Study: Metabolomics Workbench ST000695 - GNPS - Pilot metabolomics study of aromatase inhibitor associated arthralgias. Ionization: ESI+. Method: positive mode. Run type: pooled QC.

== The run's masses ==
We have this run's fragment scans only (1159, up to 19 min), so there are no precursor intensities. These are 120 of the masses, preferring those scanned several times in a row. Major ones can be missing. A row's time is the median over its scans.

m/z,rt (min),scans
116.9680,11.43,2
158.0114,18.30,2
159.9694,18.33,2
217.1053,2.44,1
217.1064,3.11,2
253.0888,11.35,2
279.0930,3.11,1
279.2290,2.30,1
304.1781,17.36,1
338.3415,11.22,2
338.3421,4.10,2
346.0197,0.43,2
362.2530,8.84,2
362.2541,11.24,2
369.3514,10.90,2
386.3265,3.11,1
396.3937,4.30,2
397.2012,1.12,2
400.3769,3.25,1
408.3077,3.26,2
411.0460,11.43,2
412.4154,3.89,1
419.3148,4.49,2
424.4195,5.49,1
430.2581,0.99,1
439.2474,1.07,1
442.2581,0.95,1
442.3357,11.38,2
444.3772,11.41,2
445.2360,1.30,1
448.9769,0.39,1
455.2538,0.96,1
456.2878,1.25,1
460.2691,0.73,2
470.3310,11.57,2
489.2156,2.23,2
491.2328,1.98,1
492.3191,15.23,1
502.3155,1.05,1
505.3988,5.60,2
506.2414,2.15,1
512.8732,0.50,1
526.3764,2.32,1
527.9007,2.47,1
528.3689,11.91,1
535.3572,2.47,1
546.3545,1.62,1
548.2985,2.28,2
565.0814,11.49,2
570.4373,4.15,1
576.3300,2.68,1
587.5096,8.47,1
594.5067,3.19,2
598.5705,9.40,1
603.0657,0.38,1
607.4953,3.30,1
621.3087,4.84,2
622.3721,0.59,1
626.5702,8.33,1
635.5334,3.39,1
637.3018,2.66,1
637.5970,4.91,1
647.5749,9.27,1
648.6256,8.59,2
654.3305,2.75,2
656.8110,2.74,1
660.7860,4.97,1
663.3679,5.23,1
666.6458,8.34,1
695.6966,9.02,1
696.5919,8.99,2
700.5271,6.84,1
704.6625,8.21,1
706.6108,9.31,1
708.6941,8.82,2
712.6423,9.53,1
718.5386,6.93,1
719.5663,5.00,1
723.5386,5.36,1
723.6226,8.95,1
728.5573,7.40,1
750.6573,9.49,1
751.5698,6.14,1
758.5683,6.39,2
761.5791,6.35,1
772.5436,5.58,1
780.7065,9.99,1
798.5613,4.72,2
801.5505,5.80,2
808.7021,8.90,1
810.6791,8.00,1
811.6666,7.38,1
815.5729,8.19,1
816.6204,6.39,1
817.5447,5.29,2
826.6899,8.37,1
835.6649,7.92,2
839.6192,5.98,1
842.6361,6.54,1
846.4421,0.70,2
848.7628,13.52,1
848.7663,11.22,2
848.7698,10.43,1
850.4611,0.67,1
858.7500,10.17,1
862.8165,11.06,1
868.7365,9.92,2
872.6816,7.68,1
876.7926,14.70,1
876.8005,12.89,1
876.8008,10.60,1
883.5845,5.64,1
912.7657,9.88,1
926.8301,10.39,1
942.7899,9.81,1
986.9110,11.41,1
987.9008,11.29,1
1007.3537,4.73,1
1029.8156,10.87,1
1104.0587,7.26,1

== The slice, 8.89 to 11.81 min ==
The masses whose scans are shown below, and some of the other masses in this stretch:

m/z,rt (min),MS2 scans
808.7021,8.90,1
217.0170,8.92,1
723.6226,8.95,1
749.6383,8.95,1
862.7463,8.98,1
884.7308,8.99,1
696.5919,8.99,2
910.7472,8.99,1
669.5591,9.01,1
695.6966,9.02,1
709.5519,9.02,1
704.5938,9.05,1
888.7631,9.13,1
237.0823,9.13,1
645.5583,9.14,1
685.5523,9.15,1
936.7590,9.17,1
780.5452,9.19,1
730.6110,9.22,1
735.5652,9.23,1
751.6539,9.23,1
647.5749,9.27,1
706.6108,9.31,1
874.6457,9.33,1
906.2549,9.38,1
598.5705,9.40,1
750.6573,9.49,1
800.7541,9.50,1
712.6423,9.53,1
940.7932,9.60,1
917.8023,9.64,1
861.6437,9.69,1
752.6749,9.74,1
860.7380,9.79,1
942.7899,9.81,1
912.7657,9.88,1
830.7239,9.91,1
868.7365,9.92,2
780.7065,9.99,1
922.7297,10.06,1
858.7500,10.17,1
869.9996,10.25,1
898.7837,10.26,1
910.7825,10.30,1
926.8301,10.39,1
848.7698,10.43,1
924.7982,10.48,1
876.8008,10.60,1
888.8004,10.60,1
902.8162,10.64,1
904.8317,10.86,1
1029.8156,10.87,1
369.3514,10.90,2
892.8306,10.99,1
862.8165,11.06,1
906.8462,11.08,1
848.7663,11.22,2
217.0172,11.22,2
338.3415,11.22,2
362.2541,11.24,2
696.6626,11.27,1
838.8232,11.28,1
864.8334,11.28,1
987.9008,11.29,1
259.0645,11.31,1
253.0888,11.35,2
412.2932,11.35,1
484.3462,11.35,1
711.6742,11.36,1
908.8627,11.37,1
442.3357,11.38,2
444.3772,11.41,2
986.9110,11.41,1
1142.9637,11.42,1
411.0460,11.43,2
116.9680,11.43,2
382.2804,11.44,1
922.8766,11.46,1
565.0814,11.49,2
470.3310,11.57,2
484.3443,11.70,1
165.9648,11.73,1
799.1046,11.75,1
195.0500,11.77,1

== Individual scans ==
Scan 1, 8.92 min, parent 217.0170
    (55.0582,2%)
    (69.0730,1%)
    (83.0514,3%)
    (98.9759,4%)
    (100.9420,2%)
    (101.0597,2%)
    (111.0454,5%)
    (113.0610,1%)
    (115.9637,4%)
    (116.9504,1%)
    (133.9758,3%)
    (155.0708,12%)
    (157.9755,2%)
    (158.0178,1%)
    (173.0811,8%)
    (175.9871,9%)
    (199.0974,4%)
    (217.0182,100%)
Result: Fragments with one fitting formula: 113.0610 C6H9O2+, 111.0454 C6H7O2+. Formula: undetermined. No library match.

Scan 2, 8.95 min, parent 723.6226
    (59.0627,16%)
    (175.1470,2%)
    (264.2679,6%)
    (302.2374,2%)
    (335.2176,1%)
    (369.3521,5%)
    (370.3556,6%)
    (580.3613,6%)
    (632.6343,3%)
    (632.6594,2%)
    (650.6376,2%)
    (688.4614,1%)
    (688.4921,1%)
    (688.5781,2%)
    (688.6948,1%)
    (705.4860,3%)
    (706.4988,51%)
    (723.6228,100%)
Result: Best ion formula, uncertain: C43H83N2O6+. This ion alone may not settle the call.

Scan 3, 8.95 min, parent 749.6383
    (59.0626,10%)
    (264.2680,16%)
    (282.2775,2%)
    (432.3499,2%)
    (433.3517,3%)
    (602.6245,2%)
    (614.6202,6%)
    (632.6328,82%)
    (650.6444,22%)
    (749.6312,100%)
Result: Tentative formulas, best first: C45H85N2O6+, score 0.23. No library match.

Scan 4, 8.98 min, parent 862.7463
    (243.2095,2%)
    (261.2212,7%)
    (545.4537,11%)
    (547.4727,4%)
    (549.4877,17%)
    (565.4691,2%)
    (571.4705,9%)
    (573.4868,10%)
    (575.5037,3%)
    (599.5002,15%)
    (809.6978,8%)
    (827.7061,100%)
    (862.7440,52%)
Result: C53H100NO7+; most likely C53H96O7 as [M+NH4]+. No structure assigned.

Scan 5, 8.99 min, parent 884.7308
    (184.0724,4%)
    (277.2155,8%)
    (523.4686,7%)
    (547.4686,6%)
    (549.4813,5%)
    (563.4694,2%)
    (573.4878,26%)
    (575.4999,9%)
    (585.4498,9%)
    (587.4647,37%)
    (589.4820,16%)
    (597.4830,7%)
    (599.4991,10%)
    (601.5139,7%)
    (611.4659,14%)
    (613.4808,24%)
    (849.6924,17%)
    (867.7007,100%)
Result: The ion is C55H98NO7+. Likely class: Glycerolipids.
Peak assignments:
- 277.2155 C18H29O2+
- 573.4878 C37H65O4+
- 585.4498 C37H61O5+
- 587.4647 C37H63O5+
- 589.4820 C37H65O5+
- 611.4659 C39H63O5+
- 613.4808 C39H65O5+
- 849.6924 C55H93O6+

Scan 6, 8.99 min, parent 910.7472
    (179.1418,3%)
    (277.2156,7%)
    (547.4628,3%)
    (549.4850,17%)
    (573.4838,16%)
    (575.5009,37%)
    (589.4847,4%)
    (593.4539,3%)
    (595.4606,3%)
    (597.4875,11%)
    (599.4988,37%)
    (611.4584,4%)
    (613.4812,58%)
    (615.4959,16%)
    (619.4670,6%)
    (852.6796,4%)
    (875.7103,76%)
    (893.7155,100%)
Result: The ion is C57H100NO7+. Likely class: Glycerolipids.
Peak assignments:
- 277.2156 C18H29O2+
- 549.4850 C35H65O4+
- 575.5009 C37H67O4+
- 597.4875 C39H65O4+
- 613.4812 C39H65O5+
- 615.4959 C39H67O5+
- 875.7103 C57H95O6+

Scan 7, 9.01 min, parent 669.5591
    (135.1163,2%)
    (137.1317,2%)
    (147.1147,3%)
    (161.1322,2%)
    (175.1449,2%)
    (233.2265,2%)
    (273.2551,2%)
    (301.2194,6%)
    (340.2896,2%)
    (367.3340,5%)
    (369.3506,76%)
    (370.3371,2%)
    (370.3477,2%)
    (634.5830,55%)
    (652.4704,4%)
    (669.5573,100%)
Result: Best ion formula, uncertain: C47H73O2+.
Peak assignments:
- 367.3340 C27H43+
- 369.3506 C27H45+
- 669.5573 C47H73O2+ precursor

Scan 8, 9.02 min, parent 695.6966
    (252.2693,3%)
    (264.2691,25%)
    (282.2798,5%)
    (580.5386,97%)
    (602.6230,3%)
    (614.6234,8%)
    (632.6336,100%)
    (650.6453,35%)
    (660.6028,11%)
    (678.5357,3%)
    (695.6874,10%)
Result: Best ion formula, uncertain: C44H91N2O3+.
Peak assignments:
- 264.2691 C18H34N+
- 282.2798 C18H36NO+
- 614.6234 C42H80NO+
- 632.6336 C42H82NO2+
- 650.6453 C42H84NO3+

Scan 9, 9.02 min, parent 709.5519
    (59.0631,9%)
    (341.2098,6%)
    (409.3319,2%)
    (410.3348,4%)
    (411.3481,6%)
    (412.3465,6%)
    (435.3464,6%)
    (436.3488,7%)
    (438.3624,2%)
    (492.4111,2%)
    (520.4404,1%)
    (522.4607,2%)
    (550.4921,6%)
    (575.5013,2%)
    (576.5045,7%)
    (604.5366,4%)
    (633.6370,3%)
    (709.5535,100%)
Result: The ion is C47H74NaO3+. This ion alone may not settle the call.

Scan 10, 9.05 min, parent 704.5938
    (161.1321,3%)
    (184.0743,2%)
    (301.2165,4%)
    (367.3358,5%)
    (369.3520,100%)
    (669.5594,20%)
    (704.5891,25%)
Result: [M+NH4]+ of CE 20:5;O, C47H74O3.
Peak assignments:
- 301.2165 C20H29O2+
- 367.3358 C27H43+
- 369.3520 C27H45+
- 669.5594 C47H73O2+

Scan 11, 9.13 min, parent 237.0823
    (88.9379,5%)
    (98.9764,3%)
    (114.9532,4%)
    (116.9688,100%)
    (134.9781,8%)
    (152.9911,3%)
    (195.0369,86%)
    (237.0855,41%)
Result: Likely inorganic or metal-containing ion.

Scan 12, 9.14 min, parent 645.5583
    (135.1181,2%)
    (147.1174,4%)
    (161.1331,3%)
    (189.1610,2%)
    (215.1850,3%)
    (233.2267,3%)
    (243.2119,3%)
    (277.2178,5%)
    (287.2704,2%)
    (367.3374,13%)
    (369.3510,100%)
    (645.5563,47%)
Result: Tentatively the lipid CE 18:4 (C45H72O2, [M+H]+).
Peak assignments:
- 277.2178 C18H29O2+
- 367.3374 C27H43+
- 369.3510 C27H45+
- 645.5563 C45H73O2+ precursor

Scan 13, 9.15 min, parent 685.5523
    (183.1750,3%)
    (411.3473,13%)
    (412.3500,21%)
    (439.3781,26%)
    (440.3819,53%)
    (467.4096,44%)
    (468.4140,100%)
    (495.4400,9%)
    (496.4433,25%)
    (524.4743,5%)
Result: The ion is C45H74NaO3+. This ion alone may not settle the call. Much of the strong signal is not assigned to this ion.

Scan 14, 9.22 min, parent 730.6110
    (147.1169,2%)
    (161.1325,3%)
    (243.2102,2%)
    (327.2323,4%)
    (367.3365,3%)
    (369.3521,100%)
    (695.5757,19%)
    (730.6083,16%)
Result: Likely the lipid CE 22:6;O (C49H76O3, [M+NH4]+).
Peak assignments:
- 369.3521 C27H45+
- 695.5757 C49H75O2+
- 730.6083 C49H80NO3+ precursor

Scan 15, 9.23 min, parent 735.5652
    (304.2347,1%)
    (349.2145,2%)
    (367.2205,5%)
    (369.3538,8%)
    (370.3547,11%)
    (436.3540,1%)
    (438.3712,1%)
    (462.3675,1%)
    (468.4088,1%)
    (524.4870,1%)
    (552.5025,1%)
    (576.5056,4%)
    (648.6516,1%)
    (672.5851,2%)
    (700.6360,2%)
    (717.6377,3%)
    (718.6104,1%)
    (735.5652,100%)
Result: Appears at about the same time as scan 14, and together they fit one molecule, C49H76O3, as [M+NH4]+ there and [M+Na]+ here. So this ion is probably C49H76NaO3+.

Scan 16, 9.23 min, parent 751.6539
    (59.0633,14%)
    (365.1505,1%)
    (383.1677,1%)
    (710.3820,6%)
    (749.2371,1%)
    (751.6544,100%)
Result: Best ion formula, uncertain: C45H87N2O6+. This ion alone may not settle the call.

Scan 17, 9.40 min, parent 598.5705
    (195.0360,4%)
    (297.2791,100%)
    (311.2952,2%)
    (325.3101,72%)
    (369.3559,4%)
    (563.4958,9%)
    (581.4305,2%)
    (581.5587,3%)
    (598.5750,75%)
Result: C37H76NO4+; most likely C37H72O4 as [M+NH4]+. No structure assigned. Likely class: Fatty Acyls.
Ranked candidates for C37H72O4 [M+NH4]+:
- 2-hexadecanoyloxypropyl octadecanoate, CCCCCCCCCCCCCCCCCC(=O)OCC(C)OC(=O)CCCCCCCCCCCCCCC (0.23)
- 1-hexadecanoyloxypropan-2-yl octadecanoate, CCCCCCCCCCCCCCCCCC(=O)OC(C)COC(=O)CCCCCCCCCCCCCCC (0.17)
- 3-hexadecanoyloxypropyl octadecanoate, CCCCCCCCCCCCCCCCCC(=O)OCCCOC(=O)CCCCCCCCCCCCCCC (0.03)
- other (0.57)
Peak assignments:
- 297.2791 C19H37O2+
- 325.3101 C21H41O2+
- 598.5750 C37H76NO4+ precursor

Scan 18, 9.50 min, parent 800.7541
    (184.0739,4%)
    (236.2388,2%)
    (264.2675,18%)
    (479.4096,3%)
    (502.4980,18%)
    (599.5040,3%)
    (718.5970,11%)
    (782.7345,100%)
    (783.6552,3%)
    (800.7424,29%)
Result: C52H98NO4+; most likely C52H97NO4 as [M+H]+. No structure assigned.
Ranked candidates for C52H97NO4 [M+H]+:
- CCCCCC=CCC=CCCCCCCCC(=O)OCC(NC(=O)CCCCCCCCCCCCCCC)C(O)C=CCCCCCCCCCCCCC (in silico) (0.17)
- other (0.83)
Peak assignments:
- 264.2675 C18H34N+
- 502.4980 C34H64NO+
- 782.7345 C52H96NO3+
- 800.7424 C52H98NO4+ precursor

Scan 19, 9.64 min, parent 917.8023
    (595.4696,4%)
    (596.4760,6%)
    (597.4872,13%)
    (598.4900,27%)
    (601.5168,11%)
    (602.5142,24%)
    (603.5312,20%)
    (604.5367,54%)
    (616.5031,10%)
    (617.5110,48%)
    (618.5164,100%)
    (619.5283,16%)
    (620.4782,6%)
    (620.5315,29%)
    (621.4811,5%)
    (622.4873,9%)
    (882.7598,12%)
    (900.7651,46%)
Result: Best ion formula, uncertain: C57H106NO7+. What was isolated is the M+1 isotope of that ion.

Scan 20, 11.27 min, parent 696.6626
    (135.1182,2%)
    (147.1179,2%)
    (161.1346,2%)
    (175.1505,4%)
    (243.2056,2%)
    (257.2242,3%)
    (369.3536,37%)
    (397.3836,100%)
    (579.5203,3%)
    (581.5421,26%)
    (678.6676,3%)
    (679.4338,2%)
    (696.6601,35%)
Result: Tentatively the lipid CE 20:1 (C47H82O2, [M+NH4]+). A better scan would help confirm this.
Peak assignments:
- 369.3536 C27H45+
- 397.3836 C29H49+
- 696.6601 C47H86NO2+ precursor

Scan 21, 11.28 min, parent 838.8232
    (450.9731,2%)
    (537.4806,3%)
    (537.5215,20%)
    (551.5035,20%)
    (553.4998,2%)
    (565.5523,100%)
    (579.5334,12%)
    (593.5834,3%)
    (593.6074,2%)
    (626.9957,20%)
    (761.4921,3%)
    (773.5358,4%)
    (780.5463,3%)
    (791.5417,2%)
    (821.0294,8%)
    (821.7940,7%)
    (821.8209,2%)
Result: Formula: undetermined. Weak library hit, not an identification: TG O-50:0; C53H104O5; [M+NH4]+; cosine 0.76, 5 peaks.

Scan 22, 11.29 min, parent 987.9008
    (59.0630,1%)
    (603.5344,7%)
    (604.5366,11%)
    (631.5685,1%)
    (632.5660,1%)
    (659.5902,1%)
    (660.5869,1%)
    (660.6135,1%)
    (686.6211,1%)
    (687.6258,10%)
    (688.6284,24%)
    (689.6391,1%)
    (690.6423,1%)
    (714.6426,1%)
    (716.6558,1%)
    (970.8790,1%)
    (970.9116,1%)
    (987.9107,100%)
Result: Ion C62H119N2O6+; neutral C62H115NO6, RDBE 6; structure open.
Peak assignments:
- 632.5660 C40H74NO4+
- 688.6284 C44H82NO4+
- 690.6423 C44H84NO4+
- 970.8790 C62H116NO6+
- 987.9107 C62H119N2O6+ precursor

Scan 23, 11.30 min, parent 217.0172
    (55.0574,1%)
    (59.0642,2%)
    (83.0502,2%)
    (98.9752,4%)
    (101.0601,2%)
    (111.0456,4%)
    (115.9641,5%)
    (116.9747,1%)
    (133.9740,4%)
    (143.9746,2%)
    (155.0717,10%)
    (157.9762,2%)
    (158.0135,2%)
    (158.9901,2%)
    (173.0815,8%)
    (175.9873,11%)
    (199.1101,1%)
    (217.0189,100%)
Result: Fragments with one fitting formula: 83.0502 C5H7O+. Formula: undetermined. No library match.

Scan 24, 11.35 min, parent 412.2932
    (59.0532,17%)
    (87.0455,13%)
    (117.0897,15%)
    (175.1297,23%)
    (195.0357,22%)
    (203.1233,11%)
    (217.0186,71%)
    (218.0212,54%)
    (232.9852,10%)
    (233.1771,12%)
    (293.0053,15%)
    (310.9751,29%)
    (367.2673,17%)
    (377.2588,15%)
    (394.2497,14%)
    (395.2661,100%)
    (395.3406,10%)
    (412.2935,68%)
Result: Precursor loses NH3 to 395.2661, H2O + NH3 to 377.2588. Formula: undetermined. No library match.

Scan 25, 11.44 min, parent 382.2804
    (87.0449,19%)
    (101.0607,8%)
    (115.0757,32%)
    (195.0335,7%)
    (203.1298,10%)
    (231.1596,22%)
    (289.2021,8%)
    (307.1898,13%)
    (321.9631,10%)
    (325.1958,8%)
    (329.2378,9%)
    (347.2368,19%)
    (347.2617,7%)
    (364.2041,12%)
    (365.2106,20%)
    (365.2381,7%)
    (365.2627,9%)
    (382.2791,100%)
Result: Fragments with one fitting formula: 101.0607 C5H9O2+, 87.0449 C4H7O2+. Formula: undetermined. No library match.

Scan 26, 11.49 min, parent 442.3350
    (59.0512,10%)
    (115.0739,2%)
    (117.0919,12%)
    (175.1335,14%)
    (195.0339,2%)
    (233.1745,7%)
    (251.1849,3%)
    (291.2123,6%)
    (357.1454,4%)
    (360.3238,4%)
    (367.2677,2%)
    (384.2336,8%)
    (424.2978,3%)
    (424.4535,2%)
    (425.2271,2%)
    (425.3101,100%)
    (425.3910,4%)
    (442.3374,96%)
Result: [M+NH4]+ of C21H44O8; probably PPG (7), CC(O)COC(C)COC(C)COC(C)COC(C)COC(C)COC(C)CO or a near isomer. Likely class: Organooxygen compounds.
Ranked candidates for C21H44O8 [M+NH4]+:
- PPG (7), CC(O)COC(C)COC(C)COC(C)COC(C)COC(C)COC(C)CO (0.20)
- CC(O)COCC(C)OCC(C)OCC(C)OCC(C)OCC(C)OCC(C)O (0.07)
- OCCCOCCCOCCCOCCCOCCCOCCCOCCCO (0.06)
- other (0.67)
Peak assignments:
- 117.0919 C6H13O2+
- 175.1335 C9H19O3+
- 233.1745 C12H25O4+
- 425.3101 C21H45O8+
- 442.3374 C21H48NO8+ precursor

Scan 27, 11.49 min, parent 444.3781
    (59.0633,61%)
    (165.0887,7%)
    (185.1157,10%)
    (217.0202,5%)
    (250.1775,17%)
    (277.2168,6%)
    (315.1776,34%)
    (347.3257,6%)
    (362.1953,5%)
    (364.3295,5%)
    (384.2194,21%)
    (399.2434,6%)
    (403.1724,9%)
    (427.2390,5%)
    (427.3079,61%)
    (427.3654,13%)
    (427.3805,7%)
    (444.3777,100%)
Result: Formula: undetermined. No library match.

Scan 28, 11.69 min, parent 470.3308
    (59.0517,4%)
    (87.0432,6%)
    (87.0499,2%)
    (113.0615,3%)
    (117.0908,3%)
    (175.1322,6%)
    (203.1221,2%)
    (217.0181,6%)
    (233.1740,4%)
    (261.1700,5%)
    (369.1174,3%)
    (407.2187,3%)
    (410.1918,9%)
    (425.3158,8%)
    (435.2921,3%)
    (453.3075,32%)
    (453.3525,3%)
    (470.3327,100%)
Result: Precursor loses NH3 to 453.3075. Fragments with one fitting formula: 87.0432 C4H7O2+. Formula: undetermined. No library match.

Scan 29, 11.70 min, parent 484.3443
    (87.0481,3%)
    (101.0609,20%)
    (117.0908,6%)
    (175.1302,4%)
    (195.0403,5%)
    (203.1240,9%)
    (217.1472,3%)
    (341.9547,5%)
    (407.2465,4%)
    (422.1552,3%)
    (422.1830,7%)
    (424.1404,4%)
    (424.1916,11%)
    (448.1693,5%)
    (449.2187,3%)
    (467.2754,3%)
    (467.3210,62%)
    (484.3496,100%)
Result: Precursor loses NH3 to 467.3210. Fragments with one fitting formula: 101.0609 C5H9O2+. Formula: undetermined. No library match.

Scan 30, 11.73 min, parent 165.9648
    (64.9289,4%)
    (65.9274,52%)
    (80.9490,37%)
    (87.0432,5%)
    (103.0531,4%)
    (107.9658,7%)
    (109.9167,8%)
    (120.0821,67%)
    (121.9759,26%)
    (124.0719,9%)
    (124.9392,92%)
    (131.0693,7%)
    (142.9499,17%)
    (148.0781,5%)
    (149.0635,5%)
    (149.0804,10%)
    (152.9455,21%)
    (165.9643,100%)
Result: Likely inorganic or metal-containing ion.

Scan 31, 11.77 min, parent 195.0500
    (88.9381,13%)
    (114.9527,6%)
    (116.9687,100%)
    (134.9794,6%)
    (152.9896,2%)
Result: Likely inorganic or metal-containing ion.

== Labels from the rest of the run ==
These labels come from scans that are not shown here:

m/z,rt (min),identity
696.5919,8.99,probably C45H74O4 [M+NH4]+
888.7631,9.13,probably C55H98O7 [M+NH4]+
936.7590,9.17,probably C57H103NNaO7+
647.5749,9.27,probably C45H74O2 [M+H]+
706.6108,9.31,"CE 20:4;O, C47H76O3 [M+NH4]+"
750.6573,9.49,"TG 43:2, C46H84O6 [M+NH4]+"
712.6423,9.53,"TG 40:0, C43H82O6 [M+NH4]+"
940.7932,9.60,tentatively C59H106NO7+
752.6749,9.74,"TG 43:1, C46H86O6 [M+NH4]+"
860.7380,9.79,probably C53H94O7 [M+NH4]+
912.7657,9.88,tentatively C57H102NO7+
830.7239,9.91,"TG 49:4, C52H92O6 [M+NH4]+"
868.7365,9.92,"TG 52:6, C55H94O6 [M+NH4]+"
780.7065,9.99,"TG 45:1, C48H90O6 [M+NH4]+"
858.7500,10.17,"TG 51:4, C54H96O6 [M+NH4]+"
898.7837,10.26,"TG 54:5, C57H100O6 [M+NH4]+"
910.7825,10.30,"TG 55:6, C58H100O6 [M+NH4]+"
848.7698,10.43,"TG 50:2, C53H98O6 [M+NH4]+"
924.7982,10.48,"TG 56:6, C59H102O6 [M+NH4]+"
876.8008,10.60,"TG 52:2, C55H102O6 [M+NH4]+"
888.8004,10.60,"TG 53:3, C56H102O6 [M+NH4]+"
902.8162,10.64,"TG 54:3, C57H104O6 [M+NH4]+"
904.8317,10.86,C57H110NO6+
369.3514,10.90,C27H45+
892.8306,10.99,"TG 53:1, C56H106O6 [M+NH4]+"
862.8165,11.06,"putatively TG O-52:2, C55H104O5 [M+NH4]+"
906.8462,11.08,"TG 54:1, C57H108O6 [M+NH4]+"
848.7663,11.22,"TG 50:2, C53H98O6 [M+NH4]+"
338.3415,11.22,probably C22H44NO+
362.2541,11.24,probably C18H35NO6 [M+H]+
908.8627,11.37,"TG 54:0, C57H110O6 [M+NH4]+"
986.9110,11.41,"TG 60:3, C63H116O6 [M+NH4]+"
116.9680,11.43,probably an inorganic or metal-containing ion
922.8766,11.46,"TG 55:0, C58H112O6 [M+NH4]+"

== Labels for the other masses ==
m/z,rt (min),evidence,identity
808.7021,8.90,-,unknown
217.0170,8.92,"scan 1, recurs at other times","unknown (perhaps background, or a peak's tail)"
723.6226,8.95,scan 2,tentatively C43H83N2O6+
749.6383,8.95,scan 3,unknown
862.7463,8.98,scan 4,probably C53H96O7 [M+NH4]+
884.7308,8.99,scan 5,C55H98NO7+
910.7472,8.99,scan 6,C57H100NO7+
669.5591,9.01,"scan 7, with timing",probably [M+H-H2O]+ of the molecule that gives 704.5938 (CE 20:5;O)
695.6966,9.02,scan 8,tentatively C44H91N2O3+
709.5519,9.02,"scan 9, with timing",probably [M+Na]+ of the molecule that gives 704.5938 (CE 20:5;O)
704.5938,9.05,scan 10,"CE 20:5;O, C47H74O3 [M+NH4]+"
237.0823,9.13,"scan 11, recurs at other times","probably an inorganic or metal-containing ion (perhaps background, or a peak's tail)"
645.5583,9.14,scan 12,"tentatively CE 18:4, C45H72O2 [M+H]+"
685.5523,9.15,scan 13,probably C45H74NaO3+ (the spectrum may be mixed)
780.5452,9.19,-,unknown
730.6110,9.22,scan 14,"likely CE 22:6;O, C49H76O3 [M+NH4]+"
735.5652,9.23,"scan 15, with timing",probably [M+Na]+ of the molecule that gives 730.6110 (likely CE 22:6;O)
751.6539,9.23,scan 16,tentatively C45H87N2O6+
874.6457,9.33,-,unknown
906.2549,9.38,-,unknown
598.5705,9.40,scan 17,probably C37H72O4 [M+NH4]+
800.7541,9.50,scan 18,probably C52H97NO4 [M+H]+
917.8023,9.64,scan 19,perhaps an isotope peak of C57H106NO7+
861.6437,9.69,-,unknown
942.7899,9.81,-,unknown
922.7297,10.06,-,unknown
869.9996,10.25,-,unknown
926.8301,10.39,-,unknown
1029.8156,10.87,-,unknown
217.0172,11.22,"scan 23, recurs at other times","unknown (perhaps background, or a peak's tail)"
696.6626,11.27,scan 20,"tentatively CE 20:1, C47H82O2 [M+NH4]+"
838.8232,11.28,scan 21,unknown
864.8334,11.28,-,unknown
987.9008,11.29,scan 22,C62H119N2O6+
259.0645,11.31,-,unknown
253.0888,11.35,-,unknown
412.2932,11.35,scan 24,unknown
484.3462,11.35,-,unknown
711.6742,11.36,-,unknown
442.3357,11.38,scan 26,"likely PPG (7) or an isomer, C21H44O8 [M+NH4]+, usually a lab contaminant"
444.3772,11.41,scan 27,unknown
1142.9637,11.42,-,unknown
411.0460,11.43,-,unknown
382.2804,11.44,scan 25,unknown
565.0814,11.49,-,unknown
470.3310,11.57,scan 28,unknown
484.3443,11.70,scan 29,unknown
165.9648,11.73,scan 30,probably an inorganic or metal-containing ion
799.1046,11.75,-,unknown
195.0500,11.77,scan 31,probably an inorganic or metal-containing ion

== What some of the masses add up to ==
- At 9.05 min, 3 masses probably come from one molecule, CE 20:5;O (C47H74O3): 704.5938 [M+NH4]+, 709.5519 [M+Na]+ and 669.5591 [M+H-H2O]+.
- At 9.22 min, 2 masses probably come from one molecule, likely CE 22:6;O (C49H76O3): 730.6110 [M+NH4]+ and 735.5652 [M+Na]+.